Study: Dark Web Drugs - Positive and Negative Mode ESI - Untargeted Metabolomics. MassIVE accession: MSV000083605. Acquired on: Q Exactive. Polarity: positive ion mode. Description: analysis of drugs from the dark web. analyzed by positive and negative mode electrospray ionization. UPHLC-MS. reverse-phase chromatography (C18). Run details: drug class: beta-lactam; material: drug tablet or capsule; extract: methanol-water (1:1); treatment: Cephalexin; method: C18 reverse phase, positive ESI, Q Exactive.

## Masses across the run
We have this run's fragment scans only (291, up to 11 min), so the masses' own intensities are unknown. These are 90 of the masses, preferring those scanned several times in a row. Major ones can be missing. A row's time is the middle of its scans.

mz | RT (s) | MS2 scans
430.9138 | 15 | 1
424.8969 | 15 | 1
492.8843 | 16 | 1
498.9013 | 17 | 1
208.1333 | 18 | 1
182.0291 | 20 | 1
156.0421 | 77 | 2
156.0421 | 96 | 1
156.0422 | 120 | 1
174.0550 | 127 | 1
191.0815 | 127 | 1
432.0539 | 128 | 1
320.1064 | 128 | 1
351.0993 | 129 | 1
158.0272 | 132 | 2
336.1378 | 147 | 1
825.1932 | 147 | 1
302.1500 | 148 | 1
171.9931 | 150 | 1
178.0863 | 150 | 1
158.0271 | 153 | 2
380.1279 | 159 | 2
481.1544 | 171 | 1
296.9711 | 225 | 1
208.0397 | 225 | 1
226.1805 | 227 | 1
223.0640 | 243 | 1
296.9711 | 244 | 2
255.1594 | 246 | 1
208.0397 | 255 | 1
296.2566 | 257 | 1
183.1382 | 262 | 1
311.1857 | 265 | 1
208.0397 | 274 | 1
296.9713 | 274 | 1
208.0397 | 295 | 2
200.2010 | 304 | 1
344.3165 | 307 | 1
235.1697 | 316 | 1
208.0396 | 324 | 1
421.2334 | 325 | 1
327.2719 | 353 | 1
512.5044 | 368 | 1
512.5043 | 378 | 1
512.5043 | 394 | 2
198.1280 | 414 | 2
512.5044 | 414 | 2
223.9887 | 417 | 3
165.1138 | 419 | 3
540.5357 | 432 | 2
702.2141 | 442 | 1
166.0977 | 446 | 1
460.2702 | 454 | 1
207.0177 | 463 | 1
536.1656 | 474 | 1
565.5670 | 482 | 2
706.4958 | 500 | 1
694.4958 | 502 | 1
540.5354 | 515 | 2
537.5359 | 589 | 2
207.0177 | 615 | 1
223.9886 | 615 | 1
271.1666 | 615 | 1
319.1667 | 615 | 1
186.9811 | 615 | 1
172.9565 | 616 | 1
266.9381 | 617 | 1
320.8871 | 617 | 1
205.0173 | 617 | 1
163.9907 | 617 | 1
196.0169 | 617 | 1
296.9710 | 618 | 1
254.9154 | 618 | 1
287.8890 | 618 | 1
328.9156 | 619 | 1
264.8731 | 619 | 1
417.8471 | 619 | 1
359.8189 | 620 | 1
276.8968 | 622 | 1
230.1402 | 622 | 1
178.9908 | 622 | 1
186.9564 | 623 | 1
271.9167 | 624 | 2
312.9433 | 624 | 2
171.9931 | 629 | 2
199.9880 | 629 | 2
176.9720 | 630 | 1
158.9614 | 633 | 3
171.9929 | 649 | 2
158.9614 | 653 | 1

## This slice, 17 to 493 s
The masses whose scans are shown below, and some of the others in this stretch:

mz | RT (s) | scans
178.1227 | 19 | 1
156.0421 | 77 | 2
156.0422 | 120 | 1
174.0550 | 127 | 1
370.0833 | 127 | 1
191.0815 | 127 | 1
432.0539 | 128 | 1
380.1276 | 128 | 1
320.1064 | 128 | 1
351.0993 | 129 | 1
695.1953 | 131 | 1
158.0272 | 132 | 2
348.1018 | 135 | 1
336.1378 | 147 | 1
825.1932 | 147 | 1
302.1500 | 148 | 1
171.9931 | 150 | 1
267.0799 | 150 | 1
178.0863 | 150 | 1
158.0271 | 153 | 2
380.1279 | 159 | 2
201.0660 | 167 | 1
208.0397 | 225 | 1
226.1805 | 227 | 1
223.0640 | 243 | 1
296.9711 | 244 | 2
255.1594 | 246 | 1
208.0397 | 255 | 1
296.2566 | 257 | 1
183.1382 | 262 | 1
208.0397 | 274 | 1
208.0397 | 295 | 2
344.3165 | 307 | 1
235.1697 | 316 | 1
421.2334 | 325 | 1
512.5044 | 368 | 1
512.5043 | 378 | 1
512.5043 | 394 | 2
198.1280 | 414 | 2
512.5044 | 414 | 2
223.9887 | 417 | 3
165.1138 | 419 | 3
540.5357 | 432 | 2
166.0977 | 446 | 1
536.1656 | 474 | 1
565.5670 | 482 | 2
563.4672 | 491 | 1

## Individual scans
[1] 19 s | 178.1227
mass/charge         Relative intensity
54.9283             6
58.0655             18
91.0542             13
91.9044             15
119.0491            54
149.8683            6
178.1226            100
The ion is C11H16NO+.
Assigned peaks: 58.0655 = C3H8N+; 91.0542 = C7H7+ (loss of C4H9NO); 119.0491 = C8H7O+ (loss of C3H9N); 178.1226 = precursor
Ranked candidates for C11H16NO [M]+: 0.34 (3-formylphenyl)methyl-trimethylazanium, C[N+](C)(C)Cc1cccc(C=O)c1; 0.27 (2-formylphenyl)methyl-trimethylazanium, C[N+](C)(C)Cc1ccccc1C=O; 0.16 trimethyl(phenacyl)azanium, C[N+](C)(C)CC(=O)c1ccccc1; 0.04 (4-formylphenyl)methyl-trimethylazanium, C[N+](C)(C)Cc1ccc(C=O)cc1; 0.19 other

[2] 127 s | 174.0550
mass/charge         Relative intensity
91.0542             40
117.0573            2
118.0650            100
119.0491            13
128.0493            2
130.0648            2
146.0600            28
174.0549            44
The ion is C10H8NO2+.
Assigned peaks: 91.0542 = C7H7+ (loss of C3HNO2); 118.0650 = C8H8N+ (loss of C2O2); 119.0491 = C8H7O+ (loss of C2HNO); 146.0600 = C9H8NO+ (loss of CO); 174.0549 = precursor

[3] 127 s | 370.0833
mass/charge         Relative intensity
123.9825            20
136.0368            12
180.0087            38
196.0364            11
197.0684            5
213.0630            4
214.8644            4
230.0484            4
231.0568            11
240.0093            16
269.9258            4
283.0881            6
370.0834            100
C16H17N3NaO4S+; most likely C16H17N3O4S as [M+Na]+. No structure assigned. Likely class: Lactams.
Assigned peaks: 123.9825 = C3H3NNaOS+; 136.0368 = C5H7NNaO2+; 196.0364 = C10H7NNaO2+; 197.0684 = C10H10N2NaO+; 213.0630 = C10H10N2NaO2+; 230.0484 = C9H12NO4S+; 231.0568 = C10H12N2NaOS+; 240.0093 = C11H7NNaO2S+; 283.0881 = C14H16N2NaOS+ (loss of C2HNO3); 370.0834 = precursor

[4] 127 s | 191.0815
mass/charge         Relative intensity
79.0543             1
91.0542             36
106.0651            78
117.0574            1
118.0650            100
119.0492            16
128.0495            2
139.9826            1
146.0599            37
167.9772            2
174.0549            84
The ion is C10H11N2O2+.
Assigned peaks: 91.0542 = C7H7+; 106.0651 = C7H8N+ (loss of C3H3NO2); 118.0650 = C8H8N+ (loss of C2H3NO2); 119.0492 = C8H7O+ (loss of C2H4N2O); 146.0599 = C9H8NO+ (loss of CH3NO); 174.0549 = C10H8NO2+ (loss of NH3)

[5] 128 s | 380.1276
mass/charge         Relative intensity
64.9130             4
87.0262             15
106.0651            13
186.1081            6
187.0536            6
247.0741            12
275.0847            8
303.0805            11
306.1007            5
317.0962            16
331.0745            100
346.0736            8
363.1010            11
Tentative composition C17H22N3O5S+. Another ion of the same compound would help confirm this.
Assigned peaks: 87.0262 = C4H7S+; 106.0651 = C7H8N+; 247.0741 = C9H15N2O4S+; 275.0847 = C14H15N2O2S+; 303.0805 = C15H15N2O3S+ (loss of C2H7NO2); 317.0962 = C16H17N2O3S+ (loss of CH5NO2); 331.0745 = C16H15N2O4S+; 363.1010 = C17H19N2O5S+ (loss of NH3)

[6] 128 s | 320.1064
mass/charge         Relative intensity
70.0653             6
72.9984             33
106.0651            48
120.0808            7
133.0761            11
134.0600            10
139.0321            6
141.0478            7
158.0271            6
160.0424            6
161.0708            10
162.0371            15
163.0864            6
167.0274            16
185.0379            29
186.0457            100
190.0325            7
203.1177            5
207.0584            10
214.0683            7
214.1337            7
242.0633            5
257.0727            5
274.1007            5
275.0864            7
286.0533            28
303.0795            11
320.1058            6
C15H18N3O3S+; most likely C15H17N3O3S as [M+H]+. No structure assigned.
Assigned peaks: 70.0653 = C4H8N+; 106.0651 = C7H8N+; 120.0808 = C8H10N+; 133.0761 = C8H9N2+; 134.0600 = C8H8NO+; 139.0321 = C6H7N2S+; 141.0478 = C6H9N2S+; 158.0271 = C6H8NO2S+; 160.0424 = C6H10NO2S+; 161.0708 = C9H9N2O+; 162.0371 = C9H8NS+; 163.0864 = C9H11N2O+; 167.0274 = C7H7N2OS+; 185.0379 = C7H9N2O2S+; 186.0457 = C7H10N2O2S+•; 190.0325 = C10H8NOS+; 203.1177 = C12H15N2O+; 207.0584 = C10H11N2OS+; 214.0683 = C13H12NS+; 214.1337 = C13H16N3+; 242.0633 = C14H12NOS+ (loss of CH6N2O2); 274.1007 = C14H16N3OS+ (loss of CH2O2); 303.0795 = C15H15N2O3S+ (loss of NH3); 320.1058 = precursor

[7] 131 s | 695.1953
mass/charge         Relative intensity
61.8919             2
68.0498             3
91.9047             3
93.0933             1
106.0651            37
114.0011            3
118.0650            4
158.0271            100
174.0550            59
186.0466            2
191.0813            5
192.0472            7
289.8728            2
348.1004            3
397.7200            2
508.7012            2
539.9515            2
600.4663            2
The ion is C32H35N6O8S2+. Likely class: Lactams.
Assigned peaks: 106.0651 = C7H8N+; 158.0271 = C6H8NO2S+; 174.0550 = C10H8NO2+; 191.0813 = C10H11N2O2+; 192.0472 = C10H10NOS+

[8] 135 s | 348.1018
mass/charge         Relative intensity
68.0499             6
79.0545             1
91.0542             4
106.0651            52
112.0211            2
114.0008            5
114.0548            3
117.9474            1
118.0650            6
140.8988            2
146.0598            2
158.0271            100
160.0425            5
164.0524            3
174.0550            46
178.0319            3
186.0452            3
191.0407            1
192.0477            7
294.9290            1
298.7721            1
C16H18N3O4S+; most likely C16H17N3O4S as [M+H]+. No structure assigned. Likely class: Lactams.
Assigned peaks: 68.0499 = C4H6N+; 106.0651 = C7H8N+; 114.0008 = C4H4NOS+; 118.0650 = C8H8N+; 158.0271 = C6H8NO2S+; 160.0425 = C6H10NO2S+; 174.0550 = C10H8NO2+; 192.0477 = C10H10NOS+

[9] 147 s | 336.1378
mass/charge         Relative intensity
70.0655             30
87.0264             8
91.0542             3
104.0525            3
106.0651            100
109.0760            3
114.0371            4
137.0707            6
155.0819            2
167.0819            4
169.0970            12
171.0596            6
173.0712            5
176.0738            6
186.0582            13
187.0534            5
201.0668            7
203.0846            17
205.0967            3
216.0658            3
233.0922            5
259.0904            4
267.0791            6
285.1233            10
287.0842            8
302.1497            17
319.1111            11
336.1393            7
C16H22N3O3S+; most likely C16H21N3O3S as [M+H]+. No structure assigned.
Assigned peaks: 70.0655 = C4H8N+; 87.0264 = C4H7S+; 106.0651 = C7H8N+; 137.0707 = C7H9N2O+; 169.0970 = C8H13N2O2+; 173.0712 = C10H9N2O+; 176.0738 = C7H14NO2S+; 186.0582 = C8H12NO2S+; 203.0846 = C8H15N2O2S+; 233.0922 = C12H13N2O3+; 259.0904 = C14H15N2OS+ (loss of C2H7NO2); 267.0791 = C12H15N2O3S+ (loss of C4H7N); 285.1233 = C16H17N2O3+; 287.0842 = C15H15N2O2S+; 302.1497 = C16H20N3O3+ (loss of H2S); 319.1111 = C16H19N2O3S+ (loss of NH3); 336.1393 = precursor

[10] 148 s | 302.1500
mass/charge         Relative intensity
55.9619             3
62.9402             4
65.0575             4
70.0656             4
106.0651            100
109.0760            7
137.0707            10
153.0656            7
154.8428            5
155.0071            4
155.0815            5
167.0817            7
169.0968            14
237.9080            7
Tentative composition C16H20N3O3+.
Assigned peaks: 70.0656 = C4H8N+; 106.0651 = C7H8N+; 109.0760 = C6H9N2+; 137.0707 = C7H9N2O+; 153.0656 = C7H9N2O2+; 155.0815 = C7H11N2O2+; 167.0817 = C8H11N2O2+; 169.0968 = C8H13N2O2+

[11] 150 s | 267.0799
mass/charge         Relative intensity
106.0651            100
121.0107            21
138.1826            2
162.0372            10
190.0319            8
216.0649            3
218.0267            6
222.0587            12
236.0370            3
C12H15N2O3S+; most likely C12H14N2O3S as [M+H]+. No structure assigned. Likely class: Carboxylic acids and derivatives.
Assigned peaks: 106.0651 = C7H8N+; 121.0107 = C7H5S+; 162.0372 = C9H8NS+; 190.0319 = C10H8NOS+ (loss of C2H7NO2); 218.0267 = C11H8NO2S+; 222.0587 = C11H12NO2S+ (loss of CH3NO)

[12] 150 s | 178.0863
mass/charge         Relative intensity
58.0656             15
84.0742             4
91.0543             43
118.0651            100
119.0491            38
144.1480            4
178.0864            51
The ion is C10H12NO2+.
Assigned peaks: 58.0656 = C3H8N+; 91.0543 = C7H7+ (loss of C3H5NO2); 118.0651 = C8H8N+ (loss of C2H4O2); 119.0491 = C8H7O+ (loss of C2H5NO); 178.0864 = precursor

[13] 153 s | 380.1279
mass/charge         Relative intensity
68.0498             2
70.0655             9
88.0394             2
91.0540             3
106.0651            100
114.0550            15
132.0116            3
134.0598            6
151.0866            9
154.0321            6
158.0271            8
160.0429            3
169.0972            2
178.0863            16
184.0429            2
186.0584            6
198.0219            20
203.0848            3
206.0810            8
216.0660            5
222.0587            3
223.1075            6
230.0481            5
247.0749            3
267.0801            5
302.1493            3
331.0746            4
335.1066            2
C17H22N3O5S+; most likely C17H21N3O5S as [M+H]+. No structure assigned. Likely class: Carboxylic acids and derivatives.
Assigned peaks: 70.0655 = C4H8N+; 106.0651 = C7H8N+; 114.0550 = C5H8NO2+; 134.0598 = C8H8NO+; 151.0866 = C8H11N2O+; 154.0321 = C7H8NOS+; 158.0271 = C6H8NO2S+; 178.0863 = C10H12NO2+; 186.0584 = C8H12NO2S+; 198.0219 = C8H8NO3S+; 206.0810 = C11H12NO3+; 216.0660 = C12H10NO3+; 223.1075 = C11H15N2O3+; 230.0481 = C9H12NO4S+; 267.0801 = C12H15N2O3S+
Ranked candidates for C17H21N3O5S [M+H]+: 0.07 COC(=O)C(NC(=O)C(N)c1ccccc1)C1NC(C(=O)O)=C(C)CS1 (in silico); 0.06 COC1(NC(=O)C(N)c2ccccc2)C(=O)N2C(C(=O)O)C(C)(C)SC21; 0.87 other

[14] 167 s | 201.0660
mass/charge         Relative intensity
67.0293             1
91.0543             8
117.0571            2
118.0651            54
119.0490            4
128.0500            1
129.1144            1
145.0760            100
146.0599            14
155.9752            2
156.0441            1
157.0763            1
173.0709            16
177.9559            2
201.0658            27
The ion is C11H9N2O2+.
Assigned peaks: 91.0543 = C7H7+; 118.0651 = C8H8N+ (loss of C3HNO2); 145.0760 = C9H9N2+ (loss of C2O2); 146.0599 = C9H8NO+ (loss of C2HNO); 173.0709 = C10H9N2O+ (loss of CO); 201.0658 = precursor

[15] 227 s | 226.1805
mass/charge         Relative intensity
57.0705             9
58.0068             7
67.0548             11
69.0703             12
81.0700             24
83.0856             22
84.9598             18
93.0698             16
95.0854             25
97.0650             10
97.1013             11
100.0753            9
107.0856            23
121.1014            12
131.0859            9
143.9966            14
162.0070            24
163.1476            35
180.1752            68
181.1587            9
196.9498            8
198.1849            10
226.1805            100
The ion is C13H24NO2+.
Assigned peaks: 57.0705 = C4H9+; 67.0548 = C5H7+; 69.0703 = C5H9+; 81.0700 = C6H9+; 83.0856 = C6H11+; 93.0698 = C7H9+; 95.0854 = C7H11+; 97.0650 = C6H9O+; 97.1013 = C7H13+; 100.0753 = C5H10NO+; 107.0856 = C8H11+; 121.1014 = C9H13+; 131.0859 = C10H11+; 163.1476 = C12H19+ (loss of CH5NO2); 180.1752 = C12H22N+ (loss of CH2O2); 181.1587 = C12H21O+ (loss of CH3NO); 198.1849 = C12H24NO+ (loss of CO); 226.1805 = precursor

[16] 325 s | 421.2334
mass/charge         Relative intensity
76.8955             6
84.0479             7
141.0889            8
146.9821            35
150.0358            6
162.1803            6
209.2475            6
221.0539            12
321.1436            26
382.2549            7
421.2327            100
C18H39NaO7P+; most likely C18H39O7P as [M+Na]+. No structure assigned. Likely class: Organic phosphoric acids and derivatives.
Assigned peaks: 141.0889 = C6H14NaO2+; 146.9821 = C2H5NaO4P+; 221.0539 = C6H15NaO5P+; 321.1436 = C12H27NaO6P+; 421.2327 = precursor
Ranked candidates for C18H39O7P [M+Na]+: 0.16 Tri(butoxyethyl)phosphate, CCCCOCCOP(=O)(OCCOCCCC)OCCOCCCC; 0.84 other

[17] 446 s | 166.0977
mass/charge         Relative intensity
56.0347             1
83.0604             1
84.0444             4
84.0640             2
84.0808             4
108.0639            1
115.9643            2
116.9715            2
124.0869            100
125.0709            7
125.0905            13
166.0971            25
C8H12N3O+; most likely C8H11N3O as [M+H]+. No structure assigned. Likely class: Organonitrogen compounds.
Assigned peaks: 124.0869 = C6H10N3+ (loss of C2H2O); 125.0709 = C6H9N2O+ (loss of C2H3N); 166.0971 = precursor
Ranked candidates for C8H11N3O [M+H]+: 0.05 N-(4,6-dimethylpyrimidin-2-yl)acetamide, CC(=O)Nc1nc(C)cc(C)n1; 0.05 N-(2,5-dimethylpyrimidin-4-yl)acetamide, CC(=O)Nc1nc(C)ncc1C (in silico); 0.90 other

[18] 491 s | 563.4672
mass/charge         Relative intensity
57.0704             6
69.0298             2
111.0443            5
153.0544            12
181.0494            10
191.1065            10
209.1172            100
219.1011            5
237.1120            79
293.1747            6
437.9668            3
The ion is C35H63O5+.
Assigned peaks: 57.0704 = C4H9+; 111.0443 = C6H7O2+; 153.0544 = C8H9O3+; 181.0494 = C9H9O4+; 191.1065 = C12H15O2+; 209.1172 = C12H17O3+; 219.1011 = C13H15O3+; 237.1120 = C13H17O4+; 293.1747 = C17H25O4+

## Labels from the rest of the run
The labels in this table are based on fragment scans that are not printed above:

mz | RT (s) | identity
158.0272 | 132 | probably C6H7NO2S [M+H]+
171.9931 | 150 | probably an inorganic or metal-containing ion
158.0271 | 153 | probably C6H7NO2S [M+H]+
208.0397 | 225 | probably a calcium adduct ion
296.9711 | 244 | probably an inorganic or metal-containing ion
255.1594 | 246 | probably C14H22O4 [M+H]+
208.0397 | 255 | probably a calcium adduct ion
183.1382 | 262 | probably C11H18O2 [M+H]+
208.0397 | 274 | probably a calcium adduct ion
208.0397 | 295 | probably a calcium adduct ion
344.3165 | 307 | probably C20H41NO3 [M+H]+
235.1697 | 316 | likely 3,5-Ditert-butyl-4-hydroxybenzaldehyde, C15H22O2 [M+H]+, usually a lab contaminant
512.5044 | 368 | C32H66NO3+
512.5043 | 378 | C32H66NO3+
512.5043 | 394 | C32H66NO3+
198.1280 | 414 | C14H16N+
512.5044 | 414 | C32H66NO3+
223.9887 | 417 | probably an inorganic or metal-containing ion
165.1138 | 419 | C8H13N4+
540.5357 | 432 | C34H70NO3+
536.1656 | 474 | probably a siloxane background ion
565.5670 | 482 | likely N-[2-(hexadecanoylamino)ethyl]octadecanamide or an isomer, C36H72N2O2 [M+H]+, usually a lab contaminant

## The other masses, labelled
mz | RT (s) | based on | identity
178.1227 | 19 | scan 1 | C11H16NO+
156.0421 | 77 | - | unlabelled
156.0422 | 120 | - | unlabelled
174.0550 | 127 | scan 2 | C10H8NO2+
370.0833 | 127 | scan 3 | probably C16H17N3O4S [M+Na]+
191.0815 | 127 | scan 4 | C10H11N2O2+
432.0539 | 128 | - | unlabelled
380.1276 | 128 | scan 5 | tentatively C17H22N3O5S+
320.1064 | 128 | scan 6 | probably C15H17N3O3S [M+H]+
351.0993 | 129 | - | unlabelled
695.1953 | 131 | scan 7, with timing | probably [2M+H]+ of the molecule that gives 348.1018 (C16H17N3O4S)
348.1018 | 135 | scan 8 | probably C16H17N3O4S [M+H]+
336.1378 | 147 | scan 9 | probably C16H21N3O3S [M+H]+
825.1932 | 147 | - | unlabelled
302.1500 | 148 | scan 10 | tentatively C16H20N3O3+
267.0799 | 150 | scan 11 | probably C12H14N2O3S [M+H]+
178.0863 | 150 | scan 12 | C10H12NO2+
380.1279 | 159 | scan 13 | probably C17H21N3O5S [M+H]+
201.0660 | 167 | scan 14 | C11H9N2O2+
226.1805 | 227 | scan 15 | C13H24NO2+
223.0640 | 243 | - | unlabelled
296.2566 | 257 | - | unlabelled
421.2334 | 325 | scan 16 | probably C18H39O7P [M+Na]+
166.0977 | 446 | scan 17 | probably C8H11N3O [M+H]+
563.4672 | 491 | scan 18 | C35H63O5+

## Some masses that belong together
- At 135 s, 2 masses probably come from one molecule, C16H17N3O4S: 348.1018 [M+H]+ and 695.1953 [2M+H]+.